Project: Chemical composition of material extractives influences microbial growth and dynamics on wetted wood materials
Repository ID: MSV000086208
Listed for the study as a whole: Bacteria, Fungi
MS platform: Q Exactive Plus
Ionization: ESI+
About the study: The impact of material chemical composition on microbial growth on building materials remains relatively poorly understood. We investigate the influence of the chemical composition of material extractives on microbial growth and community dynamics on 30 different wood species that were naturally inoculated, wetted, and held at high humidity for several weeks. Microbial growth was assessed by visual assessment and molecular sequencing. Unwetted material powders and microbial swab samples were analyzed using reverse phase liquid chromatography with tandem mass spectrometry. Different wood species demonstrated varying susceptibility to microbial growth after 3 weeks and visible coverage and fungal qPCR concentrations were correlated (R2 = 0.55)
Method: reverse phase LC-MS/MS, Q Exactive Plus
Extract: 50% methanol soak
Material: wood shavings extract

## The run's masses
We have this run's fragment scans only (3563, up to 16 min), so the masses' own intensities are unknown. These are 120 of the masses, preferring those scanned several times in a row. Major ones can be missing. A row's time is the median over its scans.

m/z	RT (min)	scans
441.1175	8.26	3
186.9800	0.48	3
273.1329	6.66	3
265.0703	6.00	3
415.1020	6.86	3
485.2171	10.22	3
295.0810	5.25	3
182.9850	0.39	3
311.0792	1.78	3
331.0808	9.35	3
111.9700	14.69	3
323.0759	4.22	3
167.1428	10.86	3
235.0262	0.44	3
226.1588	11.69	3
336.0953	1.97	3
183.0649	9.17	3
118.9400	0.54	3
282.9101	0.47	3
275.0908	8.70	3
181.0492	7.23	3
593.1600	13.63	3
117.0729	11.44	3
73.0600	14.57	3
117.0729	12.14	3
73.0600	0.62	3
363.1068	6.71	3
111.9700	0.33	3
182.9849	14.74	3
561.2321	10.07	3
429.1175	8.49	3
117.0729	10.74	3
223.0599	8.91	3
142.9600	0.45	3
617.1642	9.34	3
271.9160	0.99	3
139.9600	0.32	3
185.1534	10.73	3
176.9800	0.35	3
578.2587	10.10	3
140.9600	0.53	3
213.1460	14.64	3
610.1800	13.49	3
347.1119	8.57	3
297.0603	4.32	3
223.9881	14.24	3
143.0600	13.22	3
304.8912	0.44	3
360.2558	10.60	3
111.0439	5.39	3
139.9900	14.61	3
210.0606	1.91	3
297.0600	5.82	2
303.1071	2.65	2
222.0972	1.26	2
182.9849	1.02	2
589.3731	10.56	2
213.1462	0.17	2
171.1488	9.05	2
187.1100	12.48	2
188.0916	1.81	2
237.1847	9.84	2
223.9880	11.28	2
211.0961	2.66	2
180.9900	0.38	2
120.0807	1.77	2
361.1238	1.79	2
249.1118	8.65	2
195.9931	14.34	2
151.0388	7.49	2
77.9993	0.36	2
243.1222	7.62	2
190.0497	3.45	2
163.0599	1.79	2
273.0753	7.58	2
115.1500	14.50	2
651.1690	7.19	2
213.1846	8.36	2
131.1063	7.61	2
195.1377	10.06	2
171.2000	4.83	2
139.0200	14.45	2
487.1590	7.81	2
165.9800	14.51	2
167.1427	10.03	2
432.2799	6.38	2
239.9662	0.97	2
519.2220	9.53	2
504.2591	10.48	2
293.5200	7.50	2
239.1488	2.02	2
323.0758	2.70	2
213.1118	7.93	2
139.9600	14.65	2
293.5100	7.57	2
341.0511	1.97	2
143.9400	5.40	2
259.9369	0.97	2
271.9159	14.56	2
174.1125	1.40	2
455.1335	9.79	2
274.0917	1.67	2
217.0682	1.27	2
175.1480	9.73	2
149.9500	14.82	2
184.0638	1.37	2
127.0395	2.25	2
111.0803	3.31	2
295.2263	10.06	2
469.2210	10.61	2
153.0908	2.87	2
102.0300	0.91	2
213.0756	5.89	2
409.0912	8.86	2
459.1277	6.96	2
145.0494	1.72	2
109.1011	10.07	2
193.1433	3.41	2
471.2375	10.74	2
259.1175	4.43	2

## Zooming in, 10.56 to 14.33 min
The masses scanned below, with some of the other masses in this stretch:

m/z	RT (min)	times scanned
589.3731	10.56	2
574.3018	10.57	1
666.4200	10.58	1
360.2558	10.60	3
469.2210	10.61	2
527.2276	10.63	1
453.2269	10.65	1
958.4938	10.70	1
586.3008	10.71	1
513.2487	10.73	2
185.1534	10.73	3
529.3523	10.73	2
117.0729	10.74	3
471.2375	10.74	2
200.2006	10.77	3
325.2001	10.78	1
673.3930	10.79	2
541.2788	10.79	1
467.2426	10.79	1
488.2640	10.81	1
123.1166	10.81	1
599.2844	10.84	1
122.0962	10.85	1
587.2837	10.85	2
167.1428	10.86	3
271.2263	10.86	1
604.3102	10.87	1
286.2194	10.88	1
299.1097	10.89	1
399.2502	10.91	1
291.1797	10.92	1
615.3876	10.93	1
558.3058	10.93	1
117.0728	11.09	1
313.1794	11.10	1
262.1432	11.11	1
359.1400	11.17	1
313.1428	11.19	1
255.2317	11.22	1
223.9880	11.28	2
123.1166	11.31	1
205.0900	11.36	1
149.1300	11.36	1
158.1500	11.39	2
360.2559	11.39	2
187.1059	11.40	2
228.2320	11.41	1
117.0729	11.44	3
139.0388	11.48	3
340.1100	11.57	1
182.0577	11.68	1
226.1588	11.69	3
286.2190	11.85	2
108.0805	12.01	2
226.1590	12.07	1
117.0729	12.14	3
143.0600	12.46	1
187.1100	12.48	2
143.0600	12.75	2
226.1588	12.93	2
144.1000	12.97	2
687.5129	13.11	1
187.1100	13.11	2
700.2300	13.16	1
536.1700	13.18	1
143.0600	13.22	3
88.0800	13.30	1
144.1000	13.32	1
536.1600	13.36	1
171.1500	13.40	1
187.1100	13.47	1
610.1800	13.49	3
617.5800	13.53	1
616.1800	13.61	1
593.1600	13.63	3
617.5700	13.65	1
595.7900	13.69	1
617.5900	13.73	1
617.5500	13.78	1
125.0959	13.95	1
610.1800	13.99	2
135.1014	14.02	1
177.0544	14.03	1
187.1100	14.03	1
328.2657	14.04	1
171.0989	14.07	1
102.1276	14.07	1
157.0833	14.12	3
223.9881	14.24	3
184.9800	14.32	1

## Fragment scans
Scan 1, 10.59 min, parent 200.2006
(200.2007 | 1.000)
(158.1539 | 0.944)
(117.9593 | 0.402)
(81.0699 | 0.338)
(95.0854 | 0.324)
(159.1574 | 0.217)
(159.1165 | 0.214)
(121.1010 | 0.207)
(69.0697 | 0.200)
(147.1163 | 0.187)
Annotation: C12H26NO+; most likely C12H25NO as [M+H]+. No structure assigned.
Assigned peaks: 69.0697 C5H9+ | 81.0699 C6H9+ | 95.0854 C7H11+ | 158.1539 C9H20NO+ loss of C3H6 | 200.2007 C12H26NO+ (precursor)

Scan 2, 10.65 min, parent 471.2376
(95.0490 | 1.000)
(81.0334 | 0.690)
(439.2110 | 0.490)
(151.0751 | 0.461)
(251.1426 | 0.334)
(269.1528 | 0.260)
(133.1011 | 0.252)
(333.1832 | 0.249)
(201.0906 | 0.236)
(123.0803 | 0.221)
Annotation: C27H34O7, [M+H]+: Methyl angolensate or an isomer (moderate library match). C=C1C2CCC3(C)C(c4ccoc4)OC(=O)CC13OC1CC(=O)C(C)(C)C(CC(=O)OC)C12C.
Assigned peaks: 81.0334 C5H5O+ | 95.0490 C6H7O+ | 123.0803 C8H11O+ | 133.1011 C10H13+ | 151.0751 C9H11O2+ | 201.0906 C13H13O2+ | 251.1426 C18H19O+ | 269.1528 C18H21O2+ | 333.1832 C23H25O2+ | 439.2110 C26H31O6+ loss of CH4O

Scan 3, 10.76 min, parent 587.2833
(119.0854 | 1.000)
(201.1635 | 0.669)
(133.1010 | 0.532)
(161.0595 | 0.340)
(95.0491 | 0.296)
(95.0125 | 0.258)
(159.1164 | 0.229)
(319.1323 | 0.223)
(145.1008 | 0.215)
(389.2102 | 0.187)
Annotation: Khivorin, C32H42O10, [M+H]+, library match (level 2). SMILES CC(=O)OC1CC(OC(C)=O)C2(C)C(CC(OC(C)=O)C3(C)C2CCC2(C)C(c4ccoc4)OC(=O)C4OC423)C1(C)C.
Assigned peaks: 95.0125 C5H3O2+ | 95.0491 C6H7O+ | 119.0854 C9H11+ | 133.1010 C10H13+ | 145.1008 C11H13+ | 159.1164 C12H15+ | 161.0595 C10H9O2+ | 201.1635 C15H21+ | 319.1323 C21H19O3+ | 389.2102 C26H29O3+

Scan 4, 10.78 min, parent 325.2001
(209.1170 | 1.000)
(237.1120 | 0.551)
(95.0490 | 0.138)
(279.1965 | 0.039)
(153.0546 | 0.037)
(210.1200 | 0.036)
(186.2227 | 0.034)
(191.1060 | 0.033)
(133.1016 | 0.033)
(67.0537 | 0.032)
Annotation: Tentative composition C18H29O5+.
Assigned peaks: 95.0490 C6H7O+ | 209.1170 C12H17O3+ | 237.1120 C13H17O4+ loss of C5H12O

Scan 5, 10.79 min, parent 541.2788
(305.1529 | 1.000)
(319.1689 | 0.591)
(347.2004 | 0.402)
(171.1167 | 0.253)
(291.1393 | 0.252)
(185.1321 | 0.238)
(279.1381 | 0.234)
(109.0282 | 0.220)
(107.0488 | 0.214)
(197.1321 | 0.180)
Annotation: Tentative composition C31H41O8+.
Chance of each structure for C31H40O8 [M+H]+: Calbistrin A, CC(C=CC=C(C)C(O)C(C)C(=O)OC1CC(C)C=C2C=CC3(C)OC(O)CC(=O)C3(C)C21)=CC=CC(=O)O, p=19% | other, p=81%
Assigned peaks: 107.0488 C7H7O+ | 109.0282 C6H5O2+ | 171.1167 C13H15+ | 185.1321 C14H17+ | 197.1321 C15H17+ | 279.1381 C19H19O2+ | 305.1529 C21H21O2+ | 319.1689 C22H23O2+ | 347.2004 C24H27O2+

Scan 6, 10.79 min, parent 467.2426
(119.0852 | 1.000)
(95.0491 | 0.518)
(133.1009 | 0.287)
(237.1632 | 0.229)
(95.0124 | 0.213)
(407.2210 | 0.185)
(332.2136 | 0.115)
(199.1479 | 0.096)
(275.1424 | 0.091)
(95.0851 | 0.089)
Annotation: Tentative composition C28H35O6+.
Chance of each structure for C28H36O7 [M+H-H2O]+: Dihydrogedunin, CC(=O)OC1CC2C(C)(C)C(=O)CCC2(C)C2CCC3(C)C(c4ccoc4)OC(=O)C4OC43C12C, p=15% | Gedunol, CC(=O)OC1CC2C(C)(C)C(O)C=CC2(C)C2CCC3(C)C(c4ccoc4)OC(=O)C4OC43C12C, p=4% | other, p=81%
Assigned peaks: 95.0124 C5H3O2+ | 95.0491 C6H7O+ | 95.0851 C7H11+ | 119.0852 C9H11+ | 133.1009 C10H13+ | 199.1479 C15H19+ | 237.1632 C18H21+ | 275.1424 C20H19O+ | 332.2136 C24H28O+• | 407.2210 C26H31O4+ loss of C2H4O2

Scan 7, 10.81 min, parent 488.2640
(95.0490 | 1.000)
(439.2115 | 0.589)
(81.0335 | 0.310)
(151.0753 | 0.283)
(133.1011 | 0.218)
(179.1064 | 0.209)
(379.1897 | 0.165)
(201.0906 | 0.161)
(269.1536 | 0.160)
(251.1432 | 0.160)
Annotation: Appears at about the same time as scan 2, and together they fit one molecule, C27H34O7, as [M+H]+ there and [M+NH4]+ here. [M+NH4]+ of C27H34O7; a weak lead is Methyl angolensate, C=C1C2CCC3(C)C(c4ccoc4)OC(=O)CC13OC1CC(=O)C(C)(C)C(CC(=O)OC)C12C or something close to it. Class: Prenol lipids.
Assigned peaks: 81.0335 C5H5O+ | 95.0490 C6H7O+ | 133.1011 C10H13+ | 151.0753 C9H11O2+ | 179.1064 C11H15O2+ | 201.0906 C13H13O2+ | 251.1432 C18H19O+ | 269.1536 C18H21O2+ | 379.1897 C24H27O4+ | 439.2115 C26H31O6+

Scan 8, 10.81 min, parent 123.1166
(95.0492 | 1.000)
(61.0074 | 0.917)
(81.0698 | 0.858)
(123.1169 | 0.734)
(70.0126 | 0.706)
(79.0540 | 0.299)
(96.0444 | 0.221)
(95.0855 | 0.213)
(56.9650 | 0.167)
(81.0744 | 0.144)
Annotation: Tentative composition C9H15+. May be an in-source fragment.

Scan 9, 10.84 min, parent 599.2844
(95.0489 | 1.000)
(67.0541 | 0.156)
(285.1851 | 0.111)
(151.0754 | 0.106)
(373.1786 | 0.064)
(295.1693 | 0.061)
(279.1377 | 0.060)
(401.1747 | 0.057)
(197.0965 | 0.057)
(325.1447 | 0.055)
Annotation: Tentative composition C33H43O10+.
Assigned peaks: 67.0541 C5H7+ | 95.0489 C6H7O+ | 151.0754 C9H11O2+ | 197.0965 C14H13O+ | 279.1377 C19H19O2+ | 285.1851 C19H25O2+ | 295.1693 C20H23O2+ | 325.1447 C20H21O4+ | 373.1786 C25H25O3+

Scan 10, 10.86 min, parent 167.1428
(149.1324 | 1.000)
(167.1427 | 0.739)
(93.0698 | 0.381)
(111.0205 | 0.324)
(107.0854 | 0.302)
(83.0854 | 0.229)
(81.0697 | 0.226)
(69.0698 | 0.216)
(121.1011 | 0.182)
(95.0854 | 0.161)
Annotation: Composition C11H19O+; not identified further.
Assigned peaks: 69.0698 C5H9+ loss of C6H10O | 81.0697 C6H9+ loss of C5H10O | 83.0854 C6H11+ loss of C5H8O | 93.0698 C7H9+ loss of C4H10O | 95.0854 C7H11+ loss of C4H8O | 107.0854 C8H11+ loss of C3H8O | 121.1011 C9H13+ loss of C2H6O | 149.1324 C11H17+ loss of H2O | 167.1427 C11H19O+ (precursor)

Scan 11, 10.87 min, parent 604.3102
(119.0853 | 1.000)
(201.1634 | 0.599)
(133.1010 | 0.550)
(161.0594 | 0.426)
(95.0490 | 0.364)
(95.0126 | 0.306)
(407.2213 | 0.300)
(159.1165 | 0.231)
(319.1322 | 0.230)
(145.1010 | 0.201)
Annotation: Comes out with scan 3, and together they fit one molecule, C32H42O10, as [M+H]+ there and [M+NH4]+ here. Likely Khivorin, CC(=O)OC1CC(OC(C)=O)C2(C)C(CC(OC(C)=O)C3(C)C2CCC2(C)C(c4ccoc4)OC(=O)C4OC423)C1(C)C or a close isomer (C32H42O10, [M+NH4]+).
Chance of each structure for C32H42O10 [M+NH4]+: Khivorin, CC(=O)OC1CC(OC(C)=O)C2(C)C(CC(OC(C)=O)C3(C)C2CCC2(C)C(c4ccoc4)OC(=O)C4OC423)C1(C)C, p=33% | other, p=67%
Assigned peaks: 95.0126 C5H3O2+ | 95.0490 C6H7O+ | 119.0853 C9H11+ | 133.1010 C10H13+ | 145.1010 C11H13+ | 159.1165 C12H15+ | 161.0594 C10H9O2+ | 201.1634 C15H21+ | 319.1322 C21H19O3+ | 407.2213 C26H31O4+

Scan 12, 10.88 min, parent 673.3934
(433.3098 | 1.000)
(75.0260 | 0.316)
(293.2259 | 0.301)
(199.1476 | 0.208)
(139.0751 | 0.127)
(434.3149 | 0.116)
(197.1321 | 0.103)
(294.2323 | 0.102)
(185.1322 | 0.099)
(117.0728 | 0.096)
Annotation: Composition C38H57O10+; not identified further.
Assigned peaks: 139.0751 C8H11O2+ | 185.1322 C14H17+ | 197.1321 C15H17+ | 199.1476 C15H19+ | 293.2259 C22H29+ | 294.2323 C22H30+• | 433.3098 C30H41O2+

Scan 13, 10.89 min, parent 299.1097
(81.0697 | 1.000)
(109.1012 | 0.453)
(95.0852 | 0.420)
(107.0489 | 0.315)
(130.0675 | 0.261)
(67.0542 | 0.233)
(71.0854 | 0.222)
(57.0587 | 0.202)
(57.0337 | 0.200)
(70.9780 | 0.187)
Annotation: Likely Triethyl citrate, CCOC(=O)CC(O)(CC(=O)OCC)C(=O)OCC (C12H20O7, [M+Na]+). This ion alone may not settle the call.
Assigned peaks: 57.0337 C3H5O+ | 67.0542 C5H7+ | 71.0854 C5H11+ | 81.0697 C6H9+ | 95.0852 C7H11+ | 107.0489 C7H7O+ | 109.1012 C8H13+

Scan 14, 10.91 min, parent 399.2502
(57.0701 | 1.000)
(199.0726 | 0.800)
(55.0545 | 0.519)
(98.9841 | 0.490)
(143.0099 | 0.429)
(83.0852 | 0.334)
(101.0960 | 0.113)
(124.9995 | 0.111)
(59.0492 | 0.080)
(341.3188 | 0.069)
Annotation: Level 2: Tri(butoxyethyl)phosphate | C18H39O7P | [M+H]+ | P(=O)(OCCOCCCC)(OCCOCCCC)OCCOCCCC Isomers are not excluded.
Assigned peaks: 55.0545 C4H7+ | 57.0701 C4H9+ | 83.0852 C6H11+ | 98.9841 H4O4P+ | 101.0960 C6H13O+ | 124.9995 C2H6O4P+ | 143.0099 C2H8O5P+ | 199.0726 C6H16O5P+

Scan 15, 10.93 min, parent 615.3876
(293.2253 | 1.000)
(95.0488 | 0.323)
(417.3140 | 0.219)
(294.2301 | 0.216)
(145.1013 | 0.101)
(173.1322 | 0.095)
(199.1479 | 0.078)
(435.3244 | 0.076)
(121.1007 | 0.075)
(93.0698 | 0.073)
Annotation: Tentative composition C36H55O8+.
Chance of each structure for C36H54O8 [M+H]+: CC(C)=CCCC(C(=O)O)C1C(O)CC2(C)C3=CCC4C(C)(CCC(OC(=O)CC(C)(O)CC(=O)O)C4(C)C)C3=CCC12C, p=14% | other, p=86%
Assigned peaks: 93.0698 C7H9+ | 95.0488 C6H7O+ | 121.1007 C9H13+ | 145.1013 C11H13+ | 173.1322 C13H17+ | 199.1479 C15H19+ | 293.2253 C22H29+ | 417.3140 C30H41O+ | 435.3244 C30H43O2+

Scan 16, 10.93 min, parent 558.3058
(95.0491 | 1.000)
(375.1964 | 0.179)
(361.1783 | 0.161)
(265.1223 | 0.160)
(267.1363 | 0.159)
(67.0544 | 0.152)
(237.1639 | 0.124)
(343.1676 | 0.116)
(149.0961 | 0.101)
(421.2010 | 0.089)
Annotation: Low-mass fragments fit 149.0961 C10H13O+, 95.0491 C6H7O+, 67.0544 C5H7+. No formula scored well. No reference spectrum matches.

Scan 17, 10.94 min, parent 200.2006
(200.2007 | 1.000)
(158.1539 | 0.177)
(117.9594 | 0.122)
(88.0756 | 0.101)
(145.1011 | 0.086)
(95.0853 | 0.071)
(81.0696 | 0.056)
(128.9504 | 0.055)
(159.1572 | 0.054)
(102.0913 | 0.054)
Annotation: C12H26NO+; most likely C12H25NO as [M+H]+. No structure assigned.
Assigned peaks: 81.0696 C6H9+ | 88.0756 C4H10NO+ | 95.0853 C7H11+ | 102.0913 C5H12NO+ loss of C7H14 | 158.1539 C9H20NO+ loss of C3H6 | 200.2007 C12H26NO+ (precursor)

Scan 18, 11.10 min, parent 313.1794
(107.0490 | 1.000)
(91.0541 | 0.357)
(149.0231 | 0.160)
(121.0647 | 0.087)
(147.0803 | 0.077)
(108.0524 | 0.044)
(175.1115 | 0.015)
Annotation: Tentative composition C20H25O3+.
Assigned peaks: 91.0541 C7H7+ | 107.0490 C7H7O+ | 121.0647 C8H9O+ | 147.0803 C10H11O+ | 149.0231 C8H5O3+

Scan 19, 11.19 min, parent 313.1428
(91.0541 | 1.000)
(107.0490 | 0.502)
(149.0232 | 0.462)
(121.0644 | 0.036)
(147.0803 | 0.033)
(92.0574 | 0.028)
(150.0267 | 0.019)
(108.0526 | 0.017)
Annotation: C19H21O4+; most likely C19H20O4 as [M+H]+. No structure assigned.
Assigned peaks: 91.0541 C7H7+ | 107.0490 C7H7O+ | 149.0232 C8H5O3+

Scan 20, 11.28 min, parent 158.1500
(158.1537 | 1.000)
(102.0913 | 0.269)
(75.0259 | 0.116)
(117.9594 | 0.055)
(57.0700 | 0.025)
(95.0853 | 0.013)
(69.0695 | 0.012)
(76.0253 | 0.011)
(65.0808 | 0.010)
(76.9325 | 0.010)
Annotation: No formula scored well. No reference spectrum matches.

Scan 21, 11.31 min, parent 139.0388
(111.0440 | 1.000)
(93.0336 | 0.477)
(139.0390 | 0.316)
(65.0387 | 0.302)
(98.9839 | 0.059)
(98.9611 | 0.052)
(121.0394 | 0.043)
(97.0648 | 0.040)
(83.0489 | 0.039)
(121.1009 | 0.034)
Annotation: Tentatively 3,4-Dihydroxybenzaldehyde, O=Cc1ccc(O)c(O)c1 (C7H6O3, [M+H]+).
Chance of each structure for C7H6O3 [M+H]+: 3,4-Dihydroxybenzaldehyde, O=Cc1ccc(O)c(O)c1, p=59% | 2,3-Dihydroxybenzaldehyde, O=Cc1cccc(O)c1O, p=6% | 2,5-Dihydroxybenzaldehyde, O=Cc1cc(O)ccc1O, p=4% | other, p=31%
Assigned peaks: 65.0387 C5H5+ loss of C2H2O3 | 93.0336 C6H5O+ loss of CH2O2 | 111.0440 C6H7O2+ loss of CO | 139.0390 C7H7O3+ (precursor)

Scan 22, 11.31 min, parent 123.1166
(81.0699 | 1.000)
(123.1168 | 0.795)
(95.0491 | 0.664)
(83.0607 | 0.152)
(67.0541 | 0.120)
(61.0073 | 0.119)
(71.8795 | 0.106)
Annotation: Composition C9H15+; not identified further.
Assigned peaks: 67.0541 C5H7+ loss of C4H8 | 81.0699 C6H9+ loss of C3H6 | 123.1168 C9H15+ (precursor)

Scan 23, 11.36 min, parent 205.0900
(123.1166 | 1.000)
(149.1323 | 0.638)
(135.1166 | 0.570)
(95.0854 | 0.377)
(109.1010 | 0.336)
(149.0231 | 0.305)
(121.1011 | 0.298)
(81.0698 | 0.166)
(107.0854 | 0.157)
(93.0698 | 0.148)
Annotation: Low-mass fragments fit 123.1166 C9H15+, 109.1010 C8H13+, 95.0854 C7H11+, 81.0698 C6H9+. No formula scored well. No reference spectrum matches.

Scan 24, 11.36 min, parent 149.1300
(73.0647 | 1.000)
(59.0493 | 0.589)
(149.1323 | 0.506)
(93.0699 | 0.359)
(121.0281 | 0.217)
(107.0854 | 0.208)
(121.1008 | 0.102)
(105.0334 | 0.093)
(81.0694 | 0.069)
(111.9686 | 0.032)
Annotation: Low-mass fragments fit 59.0493 C3H7O+. No formula scored well. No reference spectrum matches.

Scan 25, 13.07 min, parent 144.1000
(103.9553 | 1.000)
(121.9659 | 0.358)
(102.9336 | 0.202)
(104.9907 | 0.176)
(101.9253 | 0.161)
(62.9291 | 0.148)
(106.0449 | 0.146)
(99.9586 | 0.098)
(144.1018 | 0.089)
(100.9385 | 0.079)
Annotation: Tentative composition C7H14NO2+. Some main peaks are unassigned, so the spectrum may be mixed.

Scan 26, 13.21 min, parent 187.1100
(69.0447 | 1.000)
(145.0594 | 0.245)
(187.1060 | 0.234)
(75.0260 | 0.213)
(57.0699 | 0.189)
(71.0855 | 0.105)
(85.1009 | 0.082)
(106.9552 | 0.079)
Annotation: Low-mass fragments fit 85.1009 C6H13+, 71.0855 C5H11+, 57.0699 C4H9+. No formula scored well. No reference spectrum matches.

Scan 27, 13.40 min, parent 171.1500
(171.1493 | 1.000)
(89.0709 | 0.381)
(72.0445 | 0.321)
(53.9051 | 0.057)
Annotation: C9H19N2O+; most likely C9H18N2O as [M+H]+. No structure assigned. A better scan would help confirm this.
Chance of each structure for C9H18N2O [M+H]+: 3-Cyclohexyl-1,1-dimethylurea, CN(C)C(=O)NC1CCCCC1, p=38% | other, p=62%
Assigned peaks: 72.0445 C3H6NO+ loss of C6H13N | 89.0709 C3H9N2O+ loss of C6H10 | 171.1493 C9H19N2O+ (precursor)

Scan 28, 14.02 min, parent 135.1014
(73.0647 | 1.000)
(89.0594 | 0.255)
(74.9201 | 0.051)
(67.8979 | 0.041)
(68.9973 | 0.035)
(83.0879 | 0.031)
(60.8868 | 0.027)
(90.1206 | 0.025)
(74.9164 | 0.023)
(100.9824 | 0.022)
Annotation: Likely 2-(2-Ethoxyethoxy)ethanol, CCOCCOCCO (C6H14O3, [M+H]+).
Chance of each structure for C6H14O3 [M+H]+: 2-(2-Ethoxyethoxy)ethanol, CCOCCOCCO, p=80% | other, p=20%
Assigned peaks: 73.0647 C4H9O+ loss of C2H6O2 | 89.0594 C4H9O2+ loss of C2H6O

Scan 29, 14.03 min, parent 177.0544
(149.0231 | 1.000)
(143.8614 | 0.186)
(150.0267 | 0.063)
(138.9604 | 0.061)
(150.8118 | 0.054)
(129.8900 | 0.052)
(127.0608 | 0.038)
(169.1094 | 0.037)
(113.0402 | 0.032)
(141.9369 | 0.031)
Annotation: C10H9O3+; most likely C10H8O3 as [M+H]+. No structure assigned.
Chance of each structure: Monoethyl phthalate, CCOC(=O)c1ccccc1C(=O)O as [M+H-H2O]+, p=14% | 1aH-naphtho[1,2-b]oxirene-3,7b-diol, OC1=CC2OC2(O)c2ccccc21 as [M+H]+, p=5% | other, p=81%
Assigned peaks: 149.0231 C8H5O3+ loss of C2H4

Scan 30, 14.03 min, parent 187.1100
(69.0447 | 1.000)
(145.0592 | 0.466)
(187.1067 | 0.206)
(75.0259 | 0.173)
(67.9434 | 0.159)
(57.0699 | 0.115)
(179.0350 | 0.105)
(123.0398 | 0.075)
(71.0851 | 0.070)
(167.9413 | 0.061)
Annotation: Low-mass fragments fit 71.0851 C5H11+, 57.0699 C4H9+. No formula scored well. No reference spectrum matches.

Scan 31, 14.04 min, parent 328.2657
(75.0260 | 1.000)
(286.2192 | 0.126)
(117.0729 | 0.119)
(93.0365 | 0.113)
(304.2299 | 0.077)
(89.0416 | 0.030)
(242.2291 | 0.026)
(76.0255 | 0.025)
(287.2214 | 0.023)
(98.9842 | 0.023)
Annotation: Mass differences fit C3H6 to 286.2192. Formula candidates: C19H38NOS+ 0.28. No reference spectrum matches.

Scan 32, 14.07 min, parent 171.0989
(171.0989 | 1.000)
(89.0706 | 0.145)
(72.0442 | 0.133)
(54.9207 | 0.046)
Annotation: Tentative composition C7H16NaO3+. This ion alone may not settle the call.

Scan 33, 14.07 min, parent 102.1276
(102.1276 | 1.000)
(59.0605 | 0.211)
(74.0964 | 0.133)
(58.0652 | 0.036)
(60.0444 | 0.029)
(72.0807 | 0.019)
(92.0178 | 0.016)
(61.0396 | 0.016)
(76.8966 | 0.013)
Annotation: Composition C6H16N+; not identified further.

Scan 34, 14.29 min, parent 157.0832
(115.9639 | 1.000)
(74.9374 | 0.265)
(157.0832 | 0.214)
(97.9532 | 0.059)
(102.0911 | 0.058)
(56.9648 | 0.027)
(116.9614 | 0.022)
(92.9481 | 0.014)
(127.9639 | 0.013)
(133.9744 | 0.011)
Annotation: Composition C6H14NaO3+; not identified further. This ion alone may not settle the call. Some main peaks are unassigned, so the spectrum may be mixed.

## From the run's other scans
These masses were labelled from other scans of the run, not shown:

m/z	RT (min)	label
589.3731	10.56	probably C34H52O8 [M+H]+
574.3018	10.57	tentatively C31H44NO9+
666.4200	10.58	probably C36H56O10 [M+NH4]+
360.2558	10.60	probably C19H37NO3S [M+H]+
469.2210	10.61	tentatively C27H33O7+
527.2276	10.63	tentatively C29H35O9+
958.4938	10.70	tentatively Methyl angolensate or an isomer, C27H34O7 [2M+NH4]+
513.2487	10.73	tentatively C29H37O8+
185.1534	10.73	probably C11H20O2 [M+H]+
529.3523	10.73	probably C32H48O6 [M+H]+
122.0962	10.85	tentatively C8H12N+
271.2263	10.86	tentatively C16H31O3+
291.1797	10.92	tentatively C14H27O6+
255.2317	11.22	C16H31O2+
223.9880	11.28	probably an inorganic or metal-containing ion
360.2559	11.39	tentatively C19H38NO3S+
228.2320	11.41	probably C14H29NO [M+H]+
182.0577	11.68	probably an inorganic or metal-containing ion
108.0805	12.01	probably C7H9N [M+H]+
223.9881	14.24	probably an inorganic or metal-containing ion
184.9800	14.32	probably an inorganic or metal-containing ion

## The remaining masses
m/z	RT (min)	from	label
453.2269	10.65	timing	probably [M+H-H2O]+ of the molecule that gives 958.4938 (tentatively Methyl angolensate or an isomer)
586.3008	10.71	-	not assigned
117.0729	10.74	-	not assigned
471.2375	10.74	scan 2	tentatively Methyl angolensate or an isomer, C27H34O7 [M+H]+
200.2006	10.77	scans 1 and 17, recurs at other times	probably C12H25NO [M+H]+ (perhaps background, or a peak's tail)
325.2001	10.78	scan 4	tentatively C18H29O5+
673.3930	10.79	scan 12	C38H57O10+
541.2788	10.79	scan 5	tentatively C31H41O8+
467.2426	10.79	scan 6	tentatively C28H35O6+
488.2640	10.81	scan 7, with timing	probably [M+NH4]+ of the molecule that gives 471.2375 (tentatively Methyl angolensate or an isomer)
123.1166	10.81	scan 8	tentatively C9H15+
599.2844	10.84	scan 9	tentatively C33H43O10+
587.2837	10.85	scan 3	putatively Khivorin, C32H42O10 [M+H]+
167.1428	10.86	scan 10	C11H19O+
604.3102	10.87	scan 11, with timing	probably [M+NH4]+ of the molecule that gives 587.2837 (putatively Khivorin)
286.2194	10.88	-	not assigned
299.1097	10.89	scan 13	likely Triethyl citrate, C12H20O7 [M+Na]+, usually a lab contaminant
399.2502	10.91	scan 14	putatively Tri(butoxyethyl)phosphate, C18H39O7P [M+H]+, usually a lab contaminant
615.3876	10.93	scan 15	tentatively C36H55O8+
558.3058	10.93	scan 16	not assigned
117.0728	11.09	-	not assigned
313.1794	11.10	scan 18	tentatively C20H25O3+
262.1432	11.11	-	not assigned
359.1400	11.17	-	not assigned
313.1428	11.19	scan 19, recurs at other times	probably C19H20O4 [M+H]+ (perhaps background, or a peak's tail)
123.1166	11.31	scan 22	C9H15+
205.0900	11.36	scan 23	not assigned
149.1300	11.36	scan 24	not assigned
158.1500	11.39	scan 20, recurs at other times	not assigned (perhaps background, or a peak's tail)
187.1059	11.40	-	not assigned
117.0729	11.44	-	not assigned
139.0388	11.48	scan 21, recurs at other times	tentatively 3,4-Dihydroxybenzaldehyde, C7H6O3 [M+H]+ (perhaps background, or a peak's tail)
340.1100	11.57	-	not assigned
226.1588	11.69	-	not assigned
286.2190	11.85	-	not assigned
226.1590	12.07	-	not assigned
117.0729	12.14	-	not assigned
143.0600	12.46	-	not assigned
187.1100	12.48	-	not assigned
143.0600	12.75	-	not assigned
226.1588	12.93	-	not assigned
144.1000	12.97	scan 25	tentatively C7H14NO2+ (the spectrum may be mixed)
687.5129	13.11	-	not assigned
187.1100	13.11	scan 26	not assigned
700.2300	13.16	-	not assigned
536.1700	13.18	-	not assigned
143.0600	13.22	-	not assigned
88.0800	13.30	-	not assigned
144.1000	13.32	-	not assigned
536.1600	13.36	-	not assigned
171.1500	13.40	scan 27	probably C9H18N2O [M+H]+
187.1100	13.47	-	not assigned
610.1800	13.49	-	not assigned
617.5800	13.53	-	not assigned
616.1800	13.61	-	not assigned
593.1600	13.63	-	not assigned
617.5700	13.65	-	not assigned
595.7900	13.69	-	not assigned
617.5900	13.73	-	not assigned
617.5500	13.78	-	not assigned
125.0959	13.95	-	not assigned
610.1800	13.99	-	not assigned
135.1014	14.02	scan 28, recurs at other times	likely 2-(2-Ethoxyethoxy)ethanol, C6H14O3 [M+H]+, usually a lab contaminant (perhaps background, or a peak's tail)
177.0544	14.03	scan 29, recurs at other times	probably C10H8O3 [M+H]+ (perhaps background, or a peak's tail)
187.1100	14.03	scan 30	not assigned
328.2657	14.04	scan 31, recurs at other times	not assigned (perhaps background, or a peak's tail)
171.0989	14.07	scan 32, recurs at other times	tentatively C7H16NaO3+ (perhaps background, or a peak's tail)
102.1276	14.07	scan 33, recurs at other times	probably C6H16N+ (perhaps background, or a peak's tail)
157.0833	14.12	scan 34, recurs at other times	probably C6H14NaO3+ (the spectrum may be mixed) (perhaps background, or a peak's tail)

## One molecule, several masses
- At 10.70 min, 2 masses probably come from one molecule, tentatively Methyl angolensate or an isomer (C27H34O7): 958.4938 [2M+NH4]+ and 453.2269 [M+H-H2O]+.
- At 10.74 min, 2 masses probably come from one molecule, tentatively Methyl angolensate or an isomer (C27H34O7): 471.2375 [M+H]+ and 488.2640 [M+NH4]+.
- At 10.85 min, 2 masses probably come from one molecule, putatively Khivorin (C32H42O10): 587.2837 [M+H]+ and 604.3102 [M+NH4]+.